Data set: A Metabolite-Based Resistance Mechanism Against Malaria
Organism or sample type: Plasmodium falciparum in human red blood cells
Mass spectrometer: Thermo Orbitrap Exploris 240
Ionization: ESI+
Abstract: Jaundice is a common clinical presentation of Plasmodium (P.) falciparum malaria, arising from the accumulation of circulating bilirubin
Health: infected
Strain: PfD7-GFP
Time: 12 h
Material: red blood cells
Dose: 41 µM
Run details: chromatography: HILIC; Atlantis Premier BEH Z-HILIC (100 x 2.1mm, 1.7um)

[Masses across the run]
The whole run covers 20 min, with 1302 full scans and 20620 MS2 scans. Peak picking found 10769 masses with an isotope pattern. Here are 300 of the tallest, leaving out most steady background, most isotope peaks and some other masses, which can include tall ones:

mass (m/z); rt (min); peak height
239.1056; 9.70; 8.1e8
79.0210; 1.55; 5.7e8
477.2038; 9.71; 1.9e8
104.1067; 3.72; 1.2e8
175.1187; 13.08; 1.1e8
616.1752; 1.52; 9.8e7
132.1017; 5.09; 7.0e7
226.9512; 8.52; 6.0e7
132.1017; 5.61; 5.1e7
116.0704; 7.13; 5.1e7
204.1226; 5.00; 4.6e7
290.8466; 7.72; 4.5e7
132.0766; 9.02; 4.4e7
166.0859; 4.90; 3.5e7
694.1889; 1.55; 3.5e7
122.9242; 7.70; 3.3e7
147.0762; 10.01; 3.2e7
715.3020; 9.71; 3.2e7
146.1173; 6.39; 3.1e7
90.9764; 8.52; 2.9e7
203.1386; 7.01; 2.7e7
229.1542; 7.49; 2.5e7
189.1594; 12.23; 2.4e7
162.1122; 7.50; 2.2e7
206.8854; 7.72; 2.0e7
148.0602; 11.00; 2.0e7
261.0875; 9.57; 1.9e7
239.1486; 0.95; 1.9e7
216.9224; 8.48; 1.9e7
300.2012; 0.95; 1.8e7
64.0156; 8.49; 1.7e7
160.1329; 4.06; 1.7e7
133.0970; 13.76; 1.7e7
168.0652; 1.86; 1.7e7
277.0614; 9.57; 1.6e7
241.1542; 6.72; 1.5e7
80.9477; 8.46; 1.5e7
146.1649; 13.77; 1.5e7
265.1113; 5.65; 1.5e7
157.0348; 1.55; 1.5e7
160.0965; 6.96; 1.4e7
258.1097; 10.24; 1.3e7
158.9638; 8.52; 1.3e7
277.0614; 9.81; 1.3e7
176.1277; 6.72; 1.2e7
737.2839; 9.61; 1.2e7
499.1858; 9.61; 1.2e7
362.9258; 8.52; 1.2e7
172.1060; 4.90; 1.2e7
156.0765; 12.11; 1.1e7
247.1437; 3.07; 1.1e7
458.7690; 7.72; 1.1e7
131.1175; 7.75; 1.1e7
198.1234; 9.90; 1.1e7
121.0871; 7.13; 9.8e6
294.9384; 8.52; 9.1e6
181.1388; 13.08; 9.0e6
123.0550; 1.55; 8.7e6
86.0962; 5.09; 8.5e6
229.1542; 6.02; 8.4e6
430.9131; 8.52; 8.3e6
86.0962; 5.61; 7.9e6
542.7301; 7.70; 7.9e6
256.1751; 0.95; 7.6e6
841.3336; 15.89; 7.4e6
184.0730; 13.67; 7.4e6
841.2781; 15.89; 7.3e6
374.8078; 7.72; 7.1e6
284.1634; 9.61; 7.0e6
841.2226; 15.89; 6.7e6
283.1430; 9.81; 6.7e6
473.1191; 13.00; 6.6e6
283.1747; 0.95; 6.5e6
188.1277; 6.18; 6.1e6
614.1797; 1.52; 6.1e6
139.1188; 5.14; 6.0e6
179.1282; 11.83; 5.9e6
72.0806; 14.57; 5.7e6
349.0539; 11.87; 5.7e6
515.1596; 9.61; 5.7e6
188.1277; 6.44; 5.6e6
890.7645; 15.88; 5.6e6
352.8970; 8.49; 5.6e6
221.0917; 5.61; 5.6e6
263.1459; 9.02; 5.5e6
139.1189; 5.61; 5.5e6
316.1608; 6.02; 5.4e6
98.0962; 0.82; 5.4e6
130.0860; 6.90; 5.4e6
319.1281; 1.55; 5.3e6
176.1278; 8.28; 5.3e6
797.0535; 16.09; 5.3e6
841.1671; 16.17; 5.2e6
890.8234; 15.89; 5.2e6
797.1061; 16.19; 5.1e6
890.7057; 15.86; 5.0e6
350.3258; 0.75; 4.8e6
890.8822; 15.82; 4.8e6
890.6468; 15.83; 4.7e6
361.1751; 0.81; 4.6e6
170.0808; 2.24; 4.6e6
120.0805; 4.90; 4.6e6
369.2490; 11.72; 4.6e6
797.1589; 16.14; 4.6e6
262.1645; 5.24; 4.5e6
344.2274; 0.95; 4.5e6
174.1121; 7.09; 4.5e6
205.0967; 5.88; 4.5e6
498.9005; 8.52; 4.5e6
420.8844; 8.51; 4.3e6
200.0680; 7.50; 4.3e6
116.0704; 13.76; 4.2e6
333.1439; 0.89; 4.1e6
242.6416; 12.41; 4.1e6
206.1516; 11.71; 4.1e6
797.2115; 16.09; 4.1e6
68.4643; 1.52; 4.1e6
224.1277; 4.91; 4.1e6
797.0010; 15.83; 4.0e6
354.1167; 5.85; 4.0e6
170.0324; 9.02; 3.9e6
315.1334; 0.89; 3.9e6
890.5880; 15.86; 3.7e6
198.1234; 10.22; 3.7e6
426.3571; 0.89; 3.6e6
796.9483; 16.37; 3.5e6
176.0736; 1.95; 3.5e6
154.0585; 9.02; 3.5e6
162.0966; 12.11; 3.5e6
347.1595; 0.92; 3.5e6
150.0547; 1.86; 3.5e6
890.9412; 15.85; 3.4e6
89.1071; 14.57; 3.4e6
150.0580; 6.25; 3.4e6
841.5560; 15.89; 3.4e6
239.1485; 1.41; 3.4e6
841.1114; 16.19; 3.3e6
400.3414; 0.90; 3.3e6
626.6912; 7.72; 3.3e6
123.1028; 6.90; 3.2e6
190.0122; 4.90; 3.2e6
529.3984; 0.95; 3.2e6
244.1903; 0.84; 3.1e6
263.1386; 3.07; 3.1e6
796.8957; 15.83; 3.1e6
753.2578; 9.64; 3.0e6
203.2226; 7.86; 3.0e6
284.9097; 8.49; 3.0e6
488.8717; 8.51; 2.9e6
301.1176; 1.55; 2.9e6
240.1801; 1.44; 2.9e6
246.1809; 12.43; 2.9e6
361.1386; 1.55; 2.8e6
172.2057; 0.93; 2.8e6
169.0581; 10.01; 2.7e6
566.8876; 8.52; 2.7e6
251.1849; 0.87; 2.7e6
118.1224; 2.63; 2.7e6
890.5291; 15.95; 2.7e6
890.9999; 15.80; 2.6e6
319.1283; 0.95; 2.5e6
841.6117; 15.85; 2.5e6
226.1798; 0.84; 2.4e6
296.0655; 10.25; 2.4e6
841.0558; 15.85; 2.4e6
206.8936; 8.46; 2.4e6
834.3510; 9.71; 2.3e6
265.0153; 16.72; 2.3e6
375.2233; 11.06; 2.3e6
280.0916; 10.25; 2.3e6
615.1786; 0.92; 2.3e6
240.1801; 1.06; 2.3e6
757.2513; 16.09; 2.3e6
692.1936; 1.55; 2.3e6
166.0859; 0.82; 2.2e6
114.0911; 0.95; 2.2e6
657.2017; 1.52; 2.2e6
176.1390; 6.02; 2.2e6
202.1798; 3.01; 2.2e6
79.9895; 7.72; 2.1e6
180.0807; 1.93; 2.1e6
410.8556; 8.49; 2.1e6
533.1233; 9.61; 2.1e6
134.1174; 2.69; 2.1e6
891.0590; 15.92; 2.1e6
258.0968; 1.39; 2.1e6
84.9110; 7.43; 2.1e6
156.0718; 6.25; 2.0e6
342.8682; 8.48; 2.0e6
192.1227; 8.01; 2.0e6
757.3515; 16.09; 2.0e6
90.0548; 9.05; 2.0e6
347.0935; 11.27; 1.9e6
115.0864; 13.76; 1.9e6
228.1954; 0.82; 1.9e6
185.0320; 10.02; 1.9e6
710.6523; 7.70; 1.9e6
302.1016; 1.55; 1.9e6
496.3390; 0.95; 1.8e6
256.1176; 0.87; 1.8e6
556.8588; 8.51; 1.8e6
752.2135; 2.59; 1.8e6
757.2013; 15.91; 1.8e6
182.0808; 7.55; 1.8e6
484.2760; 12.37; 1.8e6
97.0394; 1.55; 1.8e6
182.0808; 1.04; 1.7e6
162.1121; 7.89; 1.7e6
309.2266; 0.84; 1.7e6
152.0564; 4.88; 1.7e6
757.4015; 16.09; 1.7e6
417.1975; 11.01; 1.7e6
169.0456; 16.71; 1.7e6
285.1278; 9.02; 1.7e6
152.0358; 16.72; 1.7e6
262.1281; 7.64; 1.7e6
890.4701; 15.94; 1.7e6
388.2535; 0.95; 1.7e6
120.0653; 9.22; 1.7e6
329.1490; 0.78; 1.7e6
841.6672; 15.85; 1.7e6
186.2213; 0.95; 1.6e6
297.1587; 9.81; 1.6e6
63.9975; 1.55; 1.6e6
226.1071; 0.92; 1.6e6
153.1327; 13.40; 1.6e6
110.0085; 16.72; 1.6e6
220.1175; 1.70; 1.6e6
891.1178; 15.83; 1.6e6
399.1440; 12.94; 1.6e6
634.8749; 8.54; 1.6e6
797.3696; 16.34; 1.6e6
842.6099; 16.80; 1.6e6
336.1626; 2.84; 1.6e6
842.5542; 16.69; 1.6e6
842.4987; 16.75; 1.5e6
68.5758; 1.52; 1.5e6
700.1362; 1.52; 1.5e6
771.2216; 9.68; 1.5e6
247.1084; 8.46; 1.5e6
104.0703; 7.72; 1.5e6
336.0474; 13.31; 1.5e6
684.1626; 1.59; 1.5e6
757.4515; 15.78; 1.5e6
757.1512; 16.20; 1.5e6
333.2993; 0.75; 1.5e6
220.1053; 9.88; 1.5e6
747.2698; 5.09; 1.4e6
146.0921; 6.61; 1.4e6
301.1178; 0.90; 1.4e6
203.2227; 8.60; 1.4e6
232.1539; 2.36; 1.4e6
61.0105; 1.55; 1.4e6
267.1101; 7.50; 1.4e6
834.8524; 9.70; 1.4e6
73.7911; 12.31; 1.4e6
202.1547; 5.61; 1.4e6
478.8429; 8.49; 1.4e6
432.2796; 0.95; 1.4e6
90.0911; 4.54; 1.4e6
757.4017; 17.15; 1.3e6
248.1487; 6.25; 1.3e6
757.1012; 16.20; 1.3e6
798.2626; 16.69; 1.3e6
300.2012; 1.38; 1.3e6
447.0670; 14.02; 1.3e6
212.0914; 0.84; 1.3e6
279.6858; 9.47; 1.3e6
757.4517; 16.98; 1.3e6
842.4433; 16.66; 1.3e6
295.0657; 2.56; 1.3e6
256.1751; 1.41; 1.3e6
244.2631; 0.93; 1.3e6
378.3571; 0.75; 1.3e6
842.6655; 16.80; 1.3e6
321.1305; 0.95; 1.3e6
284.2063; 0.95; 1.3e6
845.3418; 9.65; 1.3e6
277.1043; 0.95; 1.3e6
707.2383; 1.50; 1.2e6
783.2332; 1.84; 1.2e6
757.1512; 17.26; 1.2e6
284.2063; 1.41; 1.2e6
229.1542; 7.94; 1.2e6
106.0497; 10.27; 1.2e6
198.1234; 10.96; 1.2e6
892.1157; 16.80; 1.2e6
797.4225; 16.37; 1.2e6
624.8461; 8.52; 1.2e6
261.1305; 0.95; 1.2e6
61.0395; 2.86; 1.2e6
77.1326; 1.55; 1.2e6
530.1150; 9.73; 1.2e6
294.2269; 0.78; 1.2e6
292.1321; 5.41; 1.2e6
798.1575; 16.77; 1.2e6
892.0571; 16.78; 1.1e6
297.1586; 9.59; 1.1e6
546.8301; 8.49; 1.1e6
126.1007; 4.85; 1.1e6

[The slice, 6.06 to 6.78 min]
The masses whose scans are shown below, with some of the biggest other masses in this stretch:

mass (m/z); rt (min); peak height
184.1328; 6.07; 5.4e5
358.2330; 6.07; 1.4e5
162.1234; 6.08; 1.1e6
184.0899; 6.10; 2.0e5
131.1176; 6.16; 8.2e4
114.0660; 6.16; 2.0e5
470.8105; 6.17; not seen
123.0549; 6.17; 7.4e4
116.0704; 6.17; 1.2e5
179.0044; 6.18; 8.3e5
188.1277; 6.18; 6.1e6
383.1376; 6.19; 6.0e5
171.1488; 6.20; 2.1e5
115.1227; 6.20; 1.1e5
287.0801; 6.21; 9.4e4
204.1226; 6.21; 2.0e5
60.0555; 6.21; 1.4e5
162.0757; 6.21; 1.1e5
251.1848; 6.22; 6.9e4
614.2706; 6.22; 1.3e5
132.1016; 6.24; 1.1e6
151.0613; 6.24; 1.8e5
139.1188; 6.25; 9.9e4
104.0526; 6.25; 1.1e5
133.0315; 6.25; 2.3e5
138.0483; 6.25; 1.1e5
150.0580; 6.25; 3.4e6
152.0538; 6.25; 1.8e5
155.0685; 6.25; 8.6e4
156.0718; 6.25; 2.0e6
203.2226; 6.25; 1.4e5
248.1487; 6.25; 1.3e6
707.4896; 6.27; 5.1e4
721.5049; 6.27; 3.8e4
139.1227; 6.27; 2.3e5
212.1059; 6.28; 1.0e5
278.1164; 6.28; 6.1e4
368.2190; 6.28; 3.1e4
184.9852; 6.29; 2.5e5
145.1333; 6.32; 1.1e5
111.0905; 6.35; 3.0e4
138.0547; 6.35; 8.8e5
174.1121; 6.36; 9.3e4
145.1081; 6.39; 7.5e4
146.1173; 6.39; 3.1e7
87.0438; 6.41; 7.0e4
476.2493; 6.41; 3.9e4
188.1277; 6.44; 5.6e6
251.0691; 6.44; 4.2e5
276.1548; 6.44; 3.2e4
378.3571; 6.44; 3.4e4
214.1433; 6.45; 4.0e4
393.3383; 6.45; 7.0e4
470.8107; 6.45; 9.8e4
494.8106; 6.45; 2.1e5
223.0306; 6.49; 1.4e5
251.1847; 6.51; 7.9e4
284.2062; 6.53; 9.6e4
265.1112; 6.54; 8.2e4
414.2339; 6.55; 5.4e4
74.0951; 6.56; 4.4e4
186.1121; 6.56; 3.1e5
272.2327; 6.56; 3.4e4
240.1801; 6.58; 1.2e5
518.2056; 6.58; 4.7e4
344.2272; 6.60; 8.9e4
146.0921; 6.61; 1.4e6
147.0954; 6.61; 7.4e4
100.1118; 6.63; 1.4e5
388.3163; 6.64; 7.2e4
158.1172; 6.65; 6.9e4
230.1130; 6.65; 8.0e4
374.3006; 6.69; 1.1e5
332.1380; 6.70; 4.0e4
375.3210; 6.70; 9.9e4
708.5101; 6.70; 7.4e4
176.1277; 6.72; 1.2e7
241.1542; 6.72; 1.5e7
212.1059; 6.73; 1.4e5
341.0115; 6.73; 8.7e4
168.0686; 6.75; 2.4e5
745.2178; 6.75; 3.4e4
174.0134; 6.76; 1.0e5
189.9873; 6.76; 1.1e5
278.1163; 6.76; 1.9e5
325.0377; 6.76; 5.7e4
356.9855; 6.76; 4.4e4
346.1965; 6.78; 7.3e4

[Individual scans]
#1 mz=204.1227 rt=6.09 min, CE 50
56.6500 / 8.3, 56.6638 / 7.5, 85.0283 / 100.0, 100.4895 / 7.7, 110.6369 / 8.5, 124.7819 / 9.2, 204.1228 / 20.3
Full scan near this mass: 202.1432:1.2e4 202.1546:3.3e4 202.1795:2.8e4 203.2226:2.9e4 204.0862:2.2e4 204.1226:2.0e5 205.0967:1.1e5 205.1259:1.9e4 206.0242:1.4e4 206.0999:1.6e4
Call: Composition C9H18NO4+; not identified further. This scan alone may not settle the call.
Peaks:
- 204.1228: precursor
- 85.0283: C4H5O2+

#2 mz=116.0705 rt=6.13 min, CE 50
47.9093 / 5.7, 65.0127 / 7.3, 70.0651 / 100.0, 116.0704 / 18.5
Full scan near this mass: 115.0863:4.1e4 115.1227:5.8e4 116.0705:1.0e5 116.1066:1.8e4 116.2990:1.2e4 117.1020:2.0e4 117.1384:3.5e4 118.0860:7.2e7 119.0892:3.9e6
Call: Ion C5H10NO2+, likely [M+H]+ of C5H9NO2; structure open.
Peaks:
- 116.0704: precursor
- 70.0651: C4H8N+ (loss of CH2O2)
Possible structures for C5H9NO2 [M+H]+ (probability):
- Proline, O=C(O)C1CCCN1 18%
- not listed 82%

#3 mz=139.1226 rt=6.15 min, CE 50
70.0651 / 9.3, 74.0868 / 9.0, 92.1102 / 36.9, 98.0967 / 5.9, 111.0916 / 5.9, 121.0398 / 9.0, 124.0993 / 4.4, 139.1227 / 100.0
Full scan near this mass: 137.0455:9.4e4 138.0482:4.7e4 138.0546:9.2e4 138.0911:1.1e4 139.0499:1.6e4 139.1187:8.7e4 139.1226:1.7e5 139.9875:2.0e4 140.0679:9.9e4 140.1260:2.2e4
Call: Composition C8H15N2+; not identified further. This scan alone may not settle the call.

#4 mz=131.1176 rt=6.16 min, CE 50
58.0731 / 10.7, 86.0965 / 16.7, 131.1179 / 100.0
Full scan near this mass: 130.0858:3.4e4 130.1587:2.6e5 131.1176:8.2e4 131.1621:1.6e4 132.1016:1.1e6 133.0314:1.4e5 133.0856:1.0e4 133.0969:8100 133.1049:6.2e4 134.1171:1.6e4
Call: Ion C6H15N2O+, likely [M+H]+ of C6H14N2O; structure open. This scan alone may not settle the call.
Peaks:
- 131.1179: precursor
- 86.0965: C5H12N+ (loss of CH3NO)

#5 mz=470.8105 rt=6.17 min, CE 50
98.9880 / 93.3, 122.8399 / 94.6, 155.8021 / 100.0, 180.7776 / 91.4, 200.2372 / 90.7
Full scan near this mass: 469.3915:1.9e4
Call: Reads as inorganic or metal-containing ion.

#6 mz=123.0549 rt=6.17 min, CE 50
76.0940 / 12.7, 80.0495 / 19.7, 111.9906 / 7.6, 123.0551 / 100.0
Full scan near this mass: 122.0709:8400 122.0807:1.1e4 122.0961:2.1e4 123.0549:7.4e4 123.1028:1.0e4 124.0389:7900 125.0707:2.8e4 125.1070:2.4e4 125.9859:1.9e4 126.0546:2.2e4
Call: Tentative composition C6H7N2O+.

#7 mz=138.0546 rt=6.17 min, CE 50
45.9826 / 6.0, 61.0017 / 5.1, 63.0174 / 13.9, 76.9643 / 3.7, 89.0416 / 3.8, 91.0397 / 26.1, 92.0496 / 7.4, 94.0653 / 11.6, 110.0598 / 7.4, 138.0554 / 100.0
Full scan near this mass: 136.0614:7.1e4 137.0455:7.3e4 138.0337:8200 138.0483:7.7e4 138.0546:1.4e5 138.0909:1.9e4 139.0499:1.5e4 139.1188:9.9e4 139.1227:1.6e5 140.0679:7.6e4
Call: Composition C7H8NO2+; not identified further. This scan alone may not settle the call.

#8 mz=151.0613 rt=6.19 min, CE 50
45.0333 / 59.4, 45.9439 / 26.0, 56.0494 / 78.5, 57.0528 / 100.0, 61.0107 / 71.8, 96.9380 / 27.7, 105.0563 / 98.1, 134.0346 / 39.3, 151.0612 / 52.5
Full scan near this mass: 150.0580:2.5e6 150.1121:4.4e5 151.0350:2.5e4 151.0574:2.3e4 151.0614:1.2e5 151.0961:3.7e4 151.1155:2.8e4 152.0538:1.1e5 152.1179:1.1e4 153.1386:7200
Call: Composition C5H12NO2S+; not identified further. The selected precursor is its M+1 isotope peak.

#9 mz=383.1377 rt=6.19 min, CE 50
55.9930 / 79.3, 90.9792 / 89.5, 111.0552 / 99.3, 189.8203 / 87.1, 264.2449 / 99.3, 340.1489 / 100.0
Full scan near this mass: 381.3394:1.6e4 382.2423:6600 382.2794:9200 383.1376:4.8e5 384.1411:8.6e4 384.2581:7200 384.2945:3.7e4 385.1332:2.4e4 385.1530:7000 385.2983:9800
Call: Tentative composition C16H23N4O5S+. This scan alone may not settle the call. Much of the strong signal is not assigned to this ion.

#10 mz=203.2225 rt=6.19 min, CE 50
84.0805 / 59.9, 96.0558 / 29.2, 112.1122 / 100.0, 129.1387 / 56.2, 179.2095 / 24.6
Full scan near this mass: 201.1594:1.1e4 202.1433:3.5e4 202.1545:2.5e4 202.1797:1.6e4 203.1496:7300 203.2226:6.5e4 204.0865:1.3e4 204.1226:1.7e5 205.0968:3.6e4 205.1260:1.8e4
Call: Ion C10H27N4+, likely [M+H]+ of C10H26N4; structure open.

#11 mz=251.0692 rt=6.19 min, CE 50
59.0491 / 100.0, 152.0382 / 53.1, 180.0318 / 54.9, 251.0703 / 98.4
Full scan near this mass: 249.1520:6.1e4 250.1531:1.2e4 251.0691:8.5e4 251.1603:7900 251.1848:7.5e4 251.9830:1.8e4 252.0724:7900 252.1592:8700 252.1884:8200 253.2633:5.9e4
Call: Tentative composition C8H15N2O5S+. This scan alone may not settle the call.
Peaks:
- 251.0703: precursor
- 180.0318: C5H10NO4S+ (loss of C3H5NO)
- 152.0382: C4H10NO3S+ (loss of C4H5NO2)
- 59.0491: C3H7O+

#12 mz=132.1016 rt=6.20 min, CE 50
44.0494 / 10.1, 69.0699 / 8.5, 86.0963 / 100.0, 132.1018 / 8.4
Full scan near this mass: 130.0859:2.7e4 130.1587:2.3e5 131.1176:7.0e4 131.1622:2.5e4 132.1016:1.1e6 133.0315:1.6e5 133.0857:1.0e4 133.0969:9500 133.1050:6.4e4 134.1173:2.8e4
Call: [M+H]+ of C6H13NO2; probably Leucine, CC(C)CC(N)C(=O)O or a near isomer. Class: Carboxylic acids and derivatives.
Peaks:
- 132.1018: precursor
- 86.0963: C5H12N+ (loss of CH2O2)
- 69.0699: C5H9+ (loss of CH5NO2)
- 44.0494: C2H6N+ (loss of C4H8O2)

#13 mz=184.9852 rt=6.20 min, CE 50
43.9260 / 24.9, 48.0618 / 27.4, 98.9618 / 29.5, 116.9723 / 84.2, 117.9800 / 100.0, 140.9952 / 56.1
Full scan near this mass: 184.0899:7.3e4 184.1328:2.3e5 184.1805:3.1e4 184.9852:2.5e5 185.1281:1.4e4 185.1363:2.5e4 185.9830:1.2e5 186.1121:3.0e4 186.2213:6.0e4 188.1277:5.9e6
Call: Reads as inorganic or metal-containing ion.

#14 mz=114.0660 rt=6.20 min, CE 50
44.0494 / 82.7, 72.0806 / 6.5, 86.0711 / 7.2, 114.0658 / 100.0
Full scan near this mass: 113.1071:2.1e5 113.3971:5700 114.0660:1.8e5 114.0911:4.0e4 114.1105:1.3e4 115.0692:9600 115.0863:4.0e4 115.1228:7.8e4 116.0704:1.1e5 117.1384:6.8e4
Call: Likely Creatinine, CN1CC(=O)NC1=N (C4H7N3O, [M+H]+). Class: Carboxylic acids and derivatives.
Peaks:
- 114.0658: precursor
- 86.0711: C3H8N3+ (loss of CO)
- 44.0494: C2H6N+ (loss of C2H2N2O)
Possible structures for C4H7N3O [M+H]+ (probability):
- Creatinine, CN1CC(=O)NC1=N 87%
- not listed 13%

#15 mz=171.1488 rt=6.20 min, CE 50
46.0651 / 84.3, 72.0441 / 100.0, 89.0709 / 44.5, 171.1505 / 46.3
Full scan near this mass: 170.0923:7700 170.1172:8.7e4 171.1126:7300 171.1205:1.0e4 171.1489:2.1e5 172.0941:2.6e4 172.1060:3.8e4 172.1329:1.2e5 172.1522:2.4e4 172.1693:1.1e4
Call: Ion C9H19N2O+, likely [M+H]+ of C9H18N2O; structure open. Class: Organic carbonic acids and derivatives.
Peaks:
- 171.1505: precursor
- 89.0709: C3H9N2O+ (loss of C6H10)
- 72.0441: C3H6NO+ (loss of C6H13N)
- 46.0651: C2H8N+
Possible structures for C9H18N2O [M+H]+ (probability):
- 3-Cyclohexyl-1,1-dimethylurea, CN(C)C(=O)NC1CCCCC1 15%
- not listed 85%

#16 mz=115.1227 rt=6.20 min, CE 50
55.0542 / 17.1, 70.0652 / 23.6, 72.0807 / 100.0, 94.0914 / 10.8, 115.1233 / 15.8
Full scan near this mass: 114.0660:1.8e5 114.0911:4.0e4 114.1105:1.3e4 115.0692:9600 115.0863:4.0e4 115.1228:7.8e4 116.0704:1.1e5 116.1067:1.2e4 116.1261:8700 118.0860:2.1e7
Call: Ion C6H15N2+, likely [M+H]+ of C6H14N2; structure open.
Peaks:
- 115.1233: precursor
- 72.0807: C4H10N+ (loss of C2H5N)
- 70.0652: C4H8N+ (loss of C2H7N)
- 55.0542: C4H7+ (loss of C2H8N2)
Possible structures for C6H14N2 [M+H]+ (probability):
- 2,4,5-trimethylimidazolidine, CC1NC(C)C(C)N1 5%
- 2-methyl-1,3-diazepane, CC1NCCCCN1 4%
- N'-ethenylbutane-1,4-diamine, C=CNCCCCN 4%
- 2-(aziridin-1-yl)-2-methylpropan-1-amine, CC(C)(CN)N1CC1 3%
- not listed 84%

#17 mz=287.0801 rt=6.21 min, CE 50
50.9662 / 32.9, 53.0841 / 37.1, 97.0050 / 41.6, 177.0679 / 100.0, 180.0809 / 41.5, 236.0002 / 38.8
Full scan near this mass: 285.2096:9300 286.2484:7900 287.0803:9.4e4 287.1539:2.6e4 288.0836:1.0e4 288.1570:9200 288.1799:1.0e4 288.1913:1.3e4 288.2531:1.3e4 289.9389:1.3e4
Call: Tentative composition C9H21O6P2+. This scan alone may not settle the call. Much of the strong signal is not assigned to this ion.

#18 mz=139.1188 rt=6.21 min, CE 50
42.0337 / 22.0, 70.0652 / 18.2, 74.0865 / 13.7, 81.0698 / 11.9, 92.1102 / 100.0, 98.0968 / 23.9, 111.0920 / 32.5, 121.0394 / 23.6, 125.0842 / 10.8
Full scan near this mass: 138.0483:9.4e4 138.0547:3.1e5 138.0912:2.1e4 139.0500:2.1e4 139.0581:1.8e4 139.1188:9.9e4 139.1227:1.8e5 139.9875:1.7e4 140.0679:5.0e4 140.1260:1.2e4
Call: Unknown. The spectrum may be mixed.

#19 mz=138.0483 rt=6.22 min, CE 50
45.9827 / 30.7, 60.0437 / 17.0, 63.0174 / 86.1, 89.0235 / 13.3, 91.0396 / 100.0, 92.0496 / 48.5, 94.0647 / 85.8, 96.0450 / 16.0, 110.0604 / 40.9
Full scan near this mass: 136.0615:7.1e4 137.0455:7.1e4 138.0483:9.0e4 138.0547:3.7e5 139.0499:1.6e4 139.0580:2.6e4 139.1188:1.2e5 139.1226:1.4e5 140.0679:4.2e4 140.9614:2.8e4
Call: Mass differences fit C2H5NO2 to 63.0174. The spectrum may be mixed.

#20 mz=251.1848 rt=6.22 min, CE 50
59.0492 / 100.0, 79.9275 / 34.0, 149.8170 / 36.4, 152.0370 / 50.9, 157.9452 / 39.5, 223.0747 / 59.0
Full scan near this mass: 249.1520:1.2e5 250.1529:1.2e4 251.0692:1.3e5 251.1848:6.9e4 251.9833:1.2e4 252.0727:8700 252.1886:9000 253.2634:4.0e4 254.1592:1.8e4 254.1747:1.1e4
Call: Tentative composition C12H27O5+. Much of the strong signal is not assigned to this ion. The spectrum may be mixed.

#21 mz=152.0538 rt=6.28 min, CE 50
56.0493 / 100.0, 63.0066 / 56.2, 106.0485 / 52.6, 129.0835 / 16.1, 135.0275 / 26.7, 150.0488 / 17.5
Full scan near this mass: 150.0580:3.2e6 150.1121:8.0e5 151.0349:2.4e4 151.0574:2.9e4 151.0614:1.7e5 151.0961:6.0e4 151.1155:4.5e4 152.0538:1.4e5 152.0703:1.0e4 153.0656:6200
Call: Mass differences fit NH3 to 135.0275, CH2O2 to 106.0485.

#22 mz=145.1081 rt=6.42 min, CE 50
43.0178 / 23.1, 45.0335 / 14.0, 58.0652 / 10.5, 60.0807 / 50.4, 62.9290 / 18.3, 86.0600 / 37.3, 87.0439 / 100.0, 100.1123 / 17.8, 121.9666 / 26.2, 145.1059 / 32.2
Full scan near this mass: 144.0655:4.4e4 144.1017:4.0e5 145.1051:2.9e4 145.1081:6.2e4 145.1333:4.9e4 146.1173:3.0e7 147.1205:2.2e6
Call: Small ions: 100.1123 C6H14N+, 87.0439 C4H7O2+, 86.0600 C4H8NO+, 60.0807 C3H10N+, 58.0652 C3H8N+. The spectrum may be mixed.

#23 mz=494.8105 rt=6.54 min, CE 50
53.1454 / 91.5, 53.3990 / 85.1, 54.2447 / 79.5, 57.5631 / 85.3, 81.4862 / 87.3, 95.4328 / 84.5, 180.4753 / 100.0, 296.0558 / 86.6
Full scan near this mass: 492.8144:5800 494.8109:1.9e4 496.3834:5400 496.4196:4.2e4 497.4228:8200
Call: Reads as inorganic or metal-containing ion. This scan alone may not settle the call.

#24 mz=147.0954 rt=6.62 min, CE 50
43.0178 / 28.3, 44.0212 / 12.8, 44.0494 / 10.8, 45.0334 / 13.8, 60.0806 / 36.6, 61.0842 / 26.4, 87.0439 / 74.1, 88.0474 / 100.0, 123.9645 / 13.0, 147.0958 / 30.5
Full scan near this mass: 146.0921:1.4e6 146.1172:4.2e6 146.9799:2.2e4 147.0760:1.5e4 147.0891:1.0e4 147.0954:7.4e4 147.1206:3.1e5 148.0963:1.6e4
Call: Composition C5H12N3O2+; not identified further. The selected precursor is its M+1 isotope peak. The spectrum may be mixed.

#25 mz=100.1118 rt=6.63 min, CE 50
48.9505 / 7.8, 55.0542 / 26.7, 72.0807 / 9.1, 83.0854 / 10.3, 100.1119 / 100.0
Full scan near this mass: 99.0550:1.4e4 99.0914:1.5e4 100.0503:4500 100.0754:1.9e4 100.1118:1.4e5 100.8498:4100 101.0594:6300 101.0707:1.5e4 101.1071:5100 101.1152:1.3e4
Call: Ion C6H14N+, likely [M+H]+ of C6H13N; structure open.
Peaks:
- 100.1119: precursor
- 83.0854: C6H11+ (loss of NH3)
- 72.0807: C4H10N+ (loss of C2H4)
- 55.0542: C4H7+ (loss of C2H7N)
Possible structures for C6H13N [M+H]+ (probability):
- CC1CCCCN1 16%
- Hexamethyleneimine, C1CCCNCC1 7%
- Cyclohexylamine, NC1CCCCC1 7%
- 3-methylpiperidine, CC1CCCNC1 5%
- not listed 65%

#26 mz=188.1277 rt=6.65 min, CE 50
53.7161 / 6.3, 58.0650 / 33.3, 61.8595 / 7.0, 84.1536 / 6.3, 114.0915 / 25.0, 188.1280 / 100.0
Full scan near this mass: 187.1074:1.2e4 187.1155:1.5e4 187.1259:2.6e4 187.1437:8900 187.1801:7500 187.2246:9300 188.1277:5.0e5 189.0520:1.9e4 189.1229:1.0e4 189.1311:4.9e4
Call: Composition C9H18NO3+; not identified further.
Peaks:
- 188.1280: precursor
- 114.0915: C6H12NO+ (loss of C3H6O2)
- 58.0650: C3H8N+

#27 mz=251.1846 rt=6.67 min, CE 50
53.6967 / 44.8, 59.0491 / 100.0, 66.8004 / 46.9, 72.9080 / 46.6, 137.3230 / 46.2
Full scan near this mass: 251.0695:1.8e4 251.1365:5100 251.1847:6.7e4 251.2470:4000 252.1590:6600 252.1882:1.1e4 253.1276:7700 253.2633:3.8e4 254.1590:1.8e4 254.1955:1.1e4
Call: Composition C12H27O5+; not identified further. This scan alone may not settle the call. Much of the strong signal is not assigned to this ion.

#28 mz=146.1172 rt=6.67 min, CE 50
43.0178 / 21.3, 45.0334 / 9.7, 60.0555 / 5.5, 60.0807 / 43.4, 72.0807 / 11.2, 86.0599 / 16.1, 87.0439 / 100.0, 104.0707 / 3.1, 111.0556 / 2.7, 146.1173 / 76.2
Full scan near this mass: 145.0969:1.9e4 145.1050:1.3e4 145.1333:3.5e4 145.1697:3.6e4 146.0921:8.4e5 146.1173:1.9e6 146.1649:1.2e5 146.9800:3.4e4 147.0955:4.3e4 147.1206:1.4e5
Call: Composition C7H16NO2+; not identified further.
Peaks:
- 146.1173: precursor
- 87.0439: C4H7O2+ (loss of C3H9N)
- 86.0599: C4H8NO+ (loss of C3H8O)
- 72.0807: C4H10N+ (loss of C3H6O2)
- 60.0807: C3H10N+ (loss of C4H6O2)
- 45.0334: C2H5O+
- 43.0178: C2H3O+

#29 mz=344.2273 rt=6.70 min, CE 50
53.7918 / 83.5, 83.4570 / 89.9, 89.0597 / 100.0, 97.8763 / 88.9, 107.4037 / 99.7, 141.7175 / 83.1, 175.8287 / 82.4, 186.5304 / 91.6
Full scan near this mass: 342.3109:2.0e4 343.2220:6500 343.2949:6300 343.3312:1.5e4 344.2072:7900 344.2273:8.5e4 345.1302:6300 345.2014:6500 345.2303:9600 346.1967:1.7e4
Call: [M+NH4]+ of C14H30O8; best candidate, uncertain: heptaethylene glycol, OCCOCCOCCOCCOCCOCCOCCO. Much of the strong signal is not assigned to this ion.

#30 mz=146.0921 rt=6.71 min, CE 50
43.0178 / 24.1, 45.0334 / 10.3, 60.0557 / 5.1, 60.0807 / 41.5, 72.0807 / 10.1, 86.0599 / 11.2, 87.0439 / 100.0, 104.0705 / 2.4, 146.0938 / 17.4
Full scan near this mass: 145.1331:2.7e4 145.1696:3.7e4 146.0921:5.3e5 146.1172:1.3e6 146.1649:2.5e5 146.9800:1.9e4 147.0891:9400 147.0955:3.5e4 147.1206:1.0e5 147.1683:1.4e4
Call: [M+H]+ of C5H11N3O2. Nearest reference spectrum 4-guanidinobutanoic acid, N=C(N)NCCCC(=O)O; the fit is partial, so an isomer is as likely. Class: Organic acids and derivatives / Carboxylic acids and derivatives.
Peaks:
- 146.0938: precursor
- 104.0705: C4H10NO2+ (loss of CH2N2)
- 87.0439: C4H7O2+ (loss of CH5N3)
- 86.0599: C4H8NO+ (loss of CH4N2O)
- 72.0807: C4H10N+ (loss of CH2N2O2)
- 45.0334: C2H5O+
- 43.0178: C2H3O+

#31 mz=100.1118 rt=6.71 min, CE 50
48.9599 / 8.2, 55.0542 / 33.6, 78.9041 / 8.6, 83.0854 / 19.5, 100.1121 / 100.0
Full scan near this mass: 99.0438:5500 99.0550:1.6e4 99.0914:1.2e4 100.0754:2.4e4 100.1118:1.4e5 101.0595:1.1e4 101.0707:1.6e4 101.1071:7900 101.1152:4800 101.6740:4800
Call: Composition C6H14N+; not identified further.
Peaks:
- 100.1121: precursor
- 83.0854: C6H11+ (loss of NH3)
- 55.0542: C4H7+ (loss of C2H7N)

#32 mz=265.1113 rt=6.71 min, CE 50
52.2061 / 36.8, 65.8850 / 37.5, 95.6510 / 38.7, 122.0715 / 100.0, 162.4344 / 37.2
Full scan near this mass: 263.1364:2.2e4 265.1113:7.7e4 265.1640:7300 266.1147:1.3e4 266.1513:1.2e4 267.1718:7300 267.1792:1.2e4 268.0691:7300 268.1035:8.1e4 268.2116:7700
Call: Tentative composition C12H17N4OS+. This scan alone may not settle the call. Much of the strong signal is not assigned to this ion.

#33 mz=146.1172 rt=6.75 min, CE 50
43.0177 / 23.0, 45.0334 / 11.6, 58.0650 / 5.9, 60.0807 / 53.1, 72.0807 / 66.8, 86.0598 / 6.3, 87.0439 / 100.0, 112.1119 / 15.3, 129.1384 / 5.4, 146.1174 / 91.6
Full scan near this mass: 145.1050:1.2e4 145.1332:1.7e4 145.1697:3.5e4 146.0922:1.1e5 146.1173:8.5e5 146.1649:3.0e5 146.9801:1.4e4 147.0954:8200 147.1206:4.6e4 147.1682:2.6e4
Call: Composition C7H16NO2+; not identified further.
Peaks:
- 146.1174: precursor
- 87.0439: C4H7O2+ (loss of C3H9N)
- 86.0598: C4H8NO+ (loss of C3H8O)
- 72.0807: C4H10N+ (loss of C3H6O2)
- 60.0807: C3H10N+ (loss of C4H6O2)
- 58.0650: C3H8N+ (loss of C4H8O2)
- 45.0334: C2H5O+
- 43.0177: C2H3O+

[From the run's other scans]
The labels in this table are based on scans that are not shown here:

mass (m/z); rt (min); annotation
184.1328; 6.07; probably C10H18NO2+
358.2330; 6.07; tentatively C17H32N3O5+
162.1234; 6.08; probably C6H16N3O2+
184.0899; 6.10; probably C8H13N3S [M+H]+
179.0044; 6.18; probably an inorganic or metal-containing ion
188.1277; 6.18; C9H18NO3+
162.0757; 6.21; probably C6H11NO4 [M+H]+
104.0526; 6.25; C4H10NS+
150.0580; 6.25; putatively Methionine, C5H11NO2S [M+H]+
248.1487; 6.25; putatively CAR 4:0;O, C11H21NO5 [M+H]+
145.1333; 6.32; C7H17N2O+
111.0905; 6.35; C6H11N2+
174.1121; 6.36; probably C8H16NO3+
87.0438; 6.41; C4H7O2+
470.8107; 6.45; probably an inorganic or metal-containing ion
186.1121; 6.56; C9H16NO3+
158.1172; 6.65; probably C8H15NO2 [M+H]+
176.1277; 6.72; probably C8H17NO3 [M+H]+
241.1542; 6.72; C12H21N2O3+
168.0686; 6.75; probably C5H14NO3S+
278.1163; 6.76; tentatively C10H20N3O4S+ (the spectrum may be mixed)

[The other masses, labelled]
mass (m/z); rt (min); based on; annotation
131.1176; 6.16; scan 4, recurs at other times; probably C6H14N2O [M+H]+ (perhaps background, or a peak's tail)
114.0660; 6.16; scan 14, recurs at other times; likely Creatinine, C4H7N3O [M+H]+ (perhaps background, or a peak's tail)
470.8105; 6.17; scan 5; probably an inorganic or metal-containing ion (not in the survey scan, so doubtful)
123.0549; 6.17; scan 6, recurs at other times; tentatively C6H7N2O+ (perhaps background, or a peak's tail)
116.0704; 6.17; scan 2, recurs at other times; probably C5H9NO2 [M+H]+ (perhaps background, or a peak's tail)
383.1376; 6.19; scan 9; tentatively C16H23N4O5S+ (the spectrum may be mixed)
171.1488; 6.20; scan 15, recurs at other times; probably C9H18N2O [M+H]+ (perhaps background, or a peak's tail)
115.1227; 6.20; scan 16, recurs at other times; probably C6H14N2 [M+H]+ (perhaps background, or a peak's tail)
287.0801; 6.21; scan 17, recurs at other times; tentatively C9H21O6P2+ (the spectrum may be mixed) (perhaps background, or a peak's tail)
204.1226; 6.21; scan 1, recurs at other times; probably C9H18NO4+ (perhaps background, or a peak's tail)
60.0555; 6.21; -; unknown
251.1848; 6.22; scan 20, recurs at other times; tentatively C12H27O5+ (the spectrum may be mixed) (perhaps background, or a peak's tail)
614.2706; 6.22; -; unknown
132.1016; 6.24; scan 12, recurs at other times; likely Leucine or an isomer, C6H13NO2 [M+H]+ (perhaps background, or a peak's tail)
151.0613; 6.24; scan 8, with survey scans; probably an isotope peak of 150.0580
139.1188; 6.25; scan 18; unknown
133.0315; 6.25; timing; probably [M+H-NH3]+ of the molecule that gives 150.0580 (putatively Methionine)
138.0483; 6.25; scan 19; unknown
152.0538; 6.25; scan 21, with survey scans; probably an isotope peak of 150.0580
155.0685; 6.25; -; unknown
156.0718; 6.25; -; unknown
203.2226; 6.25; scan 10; probably C10H26N4 [M+H]+
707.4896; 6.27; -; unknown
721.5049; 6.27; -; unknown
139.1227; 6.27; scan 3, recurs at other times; probably C8H15N2+ (perhaps background, or a peak's tail)
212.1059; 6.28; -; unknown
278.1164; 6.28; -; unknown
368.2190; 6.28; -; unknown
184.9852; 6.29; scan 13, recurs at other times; probably an inorganic or metal-containing ion (perhaps background, or a peak's tail)
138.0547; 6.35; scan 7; probably C7H8NO2+
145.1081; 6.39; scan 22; unknown
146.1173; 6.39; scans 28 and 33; C7H16NO2+
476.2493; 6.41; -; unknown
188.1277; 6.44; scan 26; C9H18NO3+
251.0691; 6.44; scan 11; tentatively C8H15N2O5S+
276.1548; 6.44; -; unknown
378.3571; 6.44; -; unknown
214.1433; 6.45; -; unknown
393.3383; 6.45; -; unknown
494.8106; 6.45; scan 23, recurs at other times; probably an inorganic or metal-containing ion (perhaps background, or a peak's tail)
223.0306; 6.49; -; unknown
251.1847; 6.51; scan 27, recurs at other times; probably C12H27O5+ (the spectrum may be mixed) (perhaps background, or a peak's tail)
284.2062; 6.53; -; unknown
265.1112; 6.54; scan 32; tentatively C12H17N4OS+ (the spectrum may be mixed)
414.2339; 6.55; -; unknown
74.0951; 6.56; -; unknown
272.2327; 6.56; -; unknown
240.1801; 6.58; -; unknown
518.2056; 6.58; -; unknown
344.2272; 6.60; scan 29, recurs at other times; tentatively heptaethylene glycol, C14H30O8 [M+NH4]+ (the spectrum may be mixed), usually a lab contaminant (perhaps background, or a peak's tail)
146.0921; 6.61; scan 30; tentatively 4-guanidinobutanoic acid or an isomer, C5H11N3O2 [M+H]+
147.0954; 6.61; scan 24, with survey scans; probably an isotope peak of 146.0921
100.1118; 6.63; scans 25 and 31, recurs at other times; probably C6H13N [M+H]+ (perhaps background, or a peak's tail)
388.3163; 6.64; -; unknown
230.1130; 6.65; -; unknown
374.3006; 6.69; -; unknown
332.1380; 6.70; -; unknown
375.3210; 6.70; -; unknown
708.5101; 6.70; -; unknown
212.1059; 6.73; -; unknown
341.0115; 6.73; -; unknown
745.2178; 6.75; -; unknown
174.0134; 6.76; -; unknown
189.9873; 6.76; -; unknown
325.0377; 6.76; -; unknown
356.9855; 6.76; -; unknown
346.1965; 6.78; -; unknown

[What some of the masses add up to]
- At 6.25 min, 2 masses probably come from one molecule, putatively Methionine (C5H11NO2S): 150.0580 [M+H]+ and 133.0315 [M+H-NH3]+.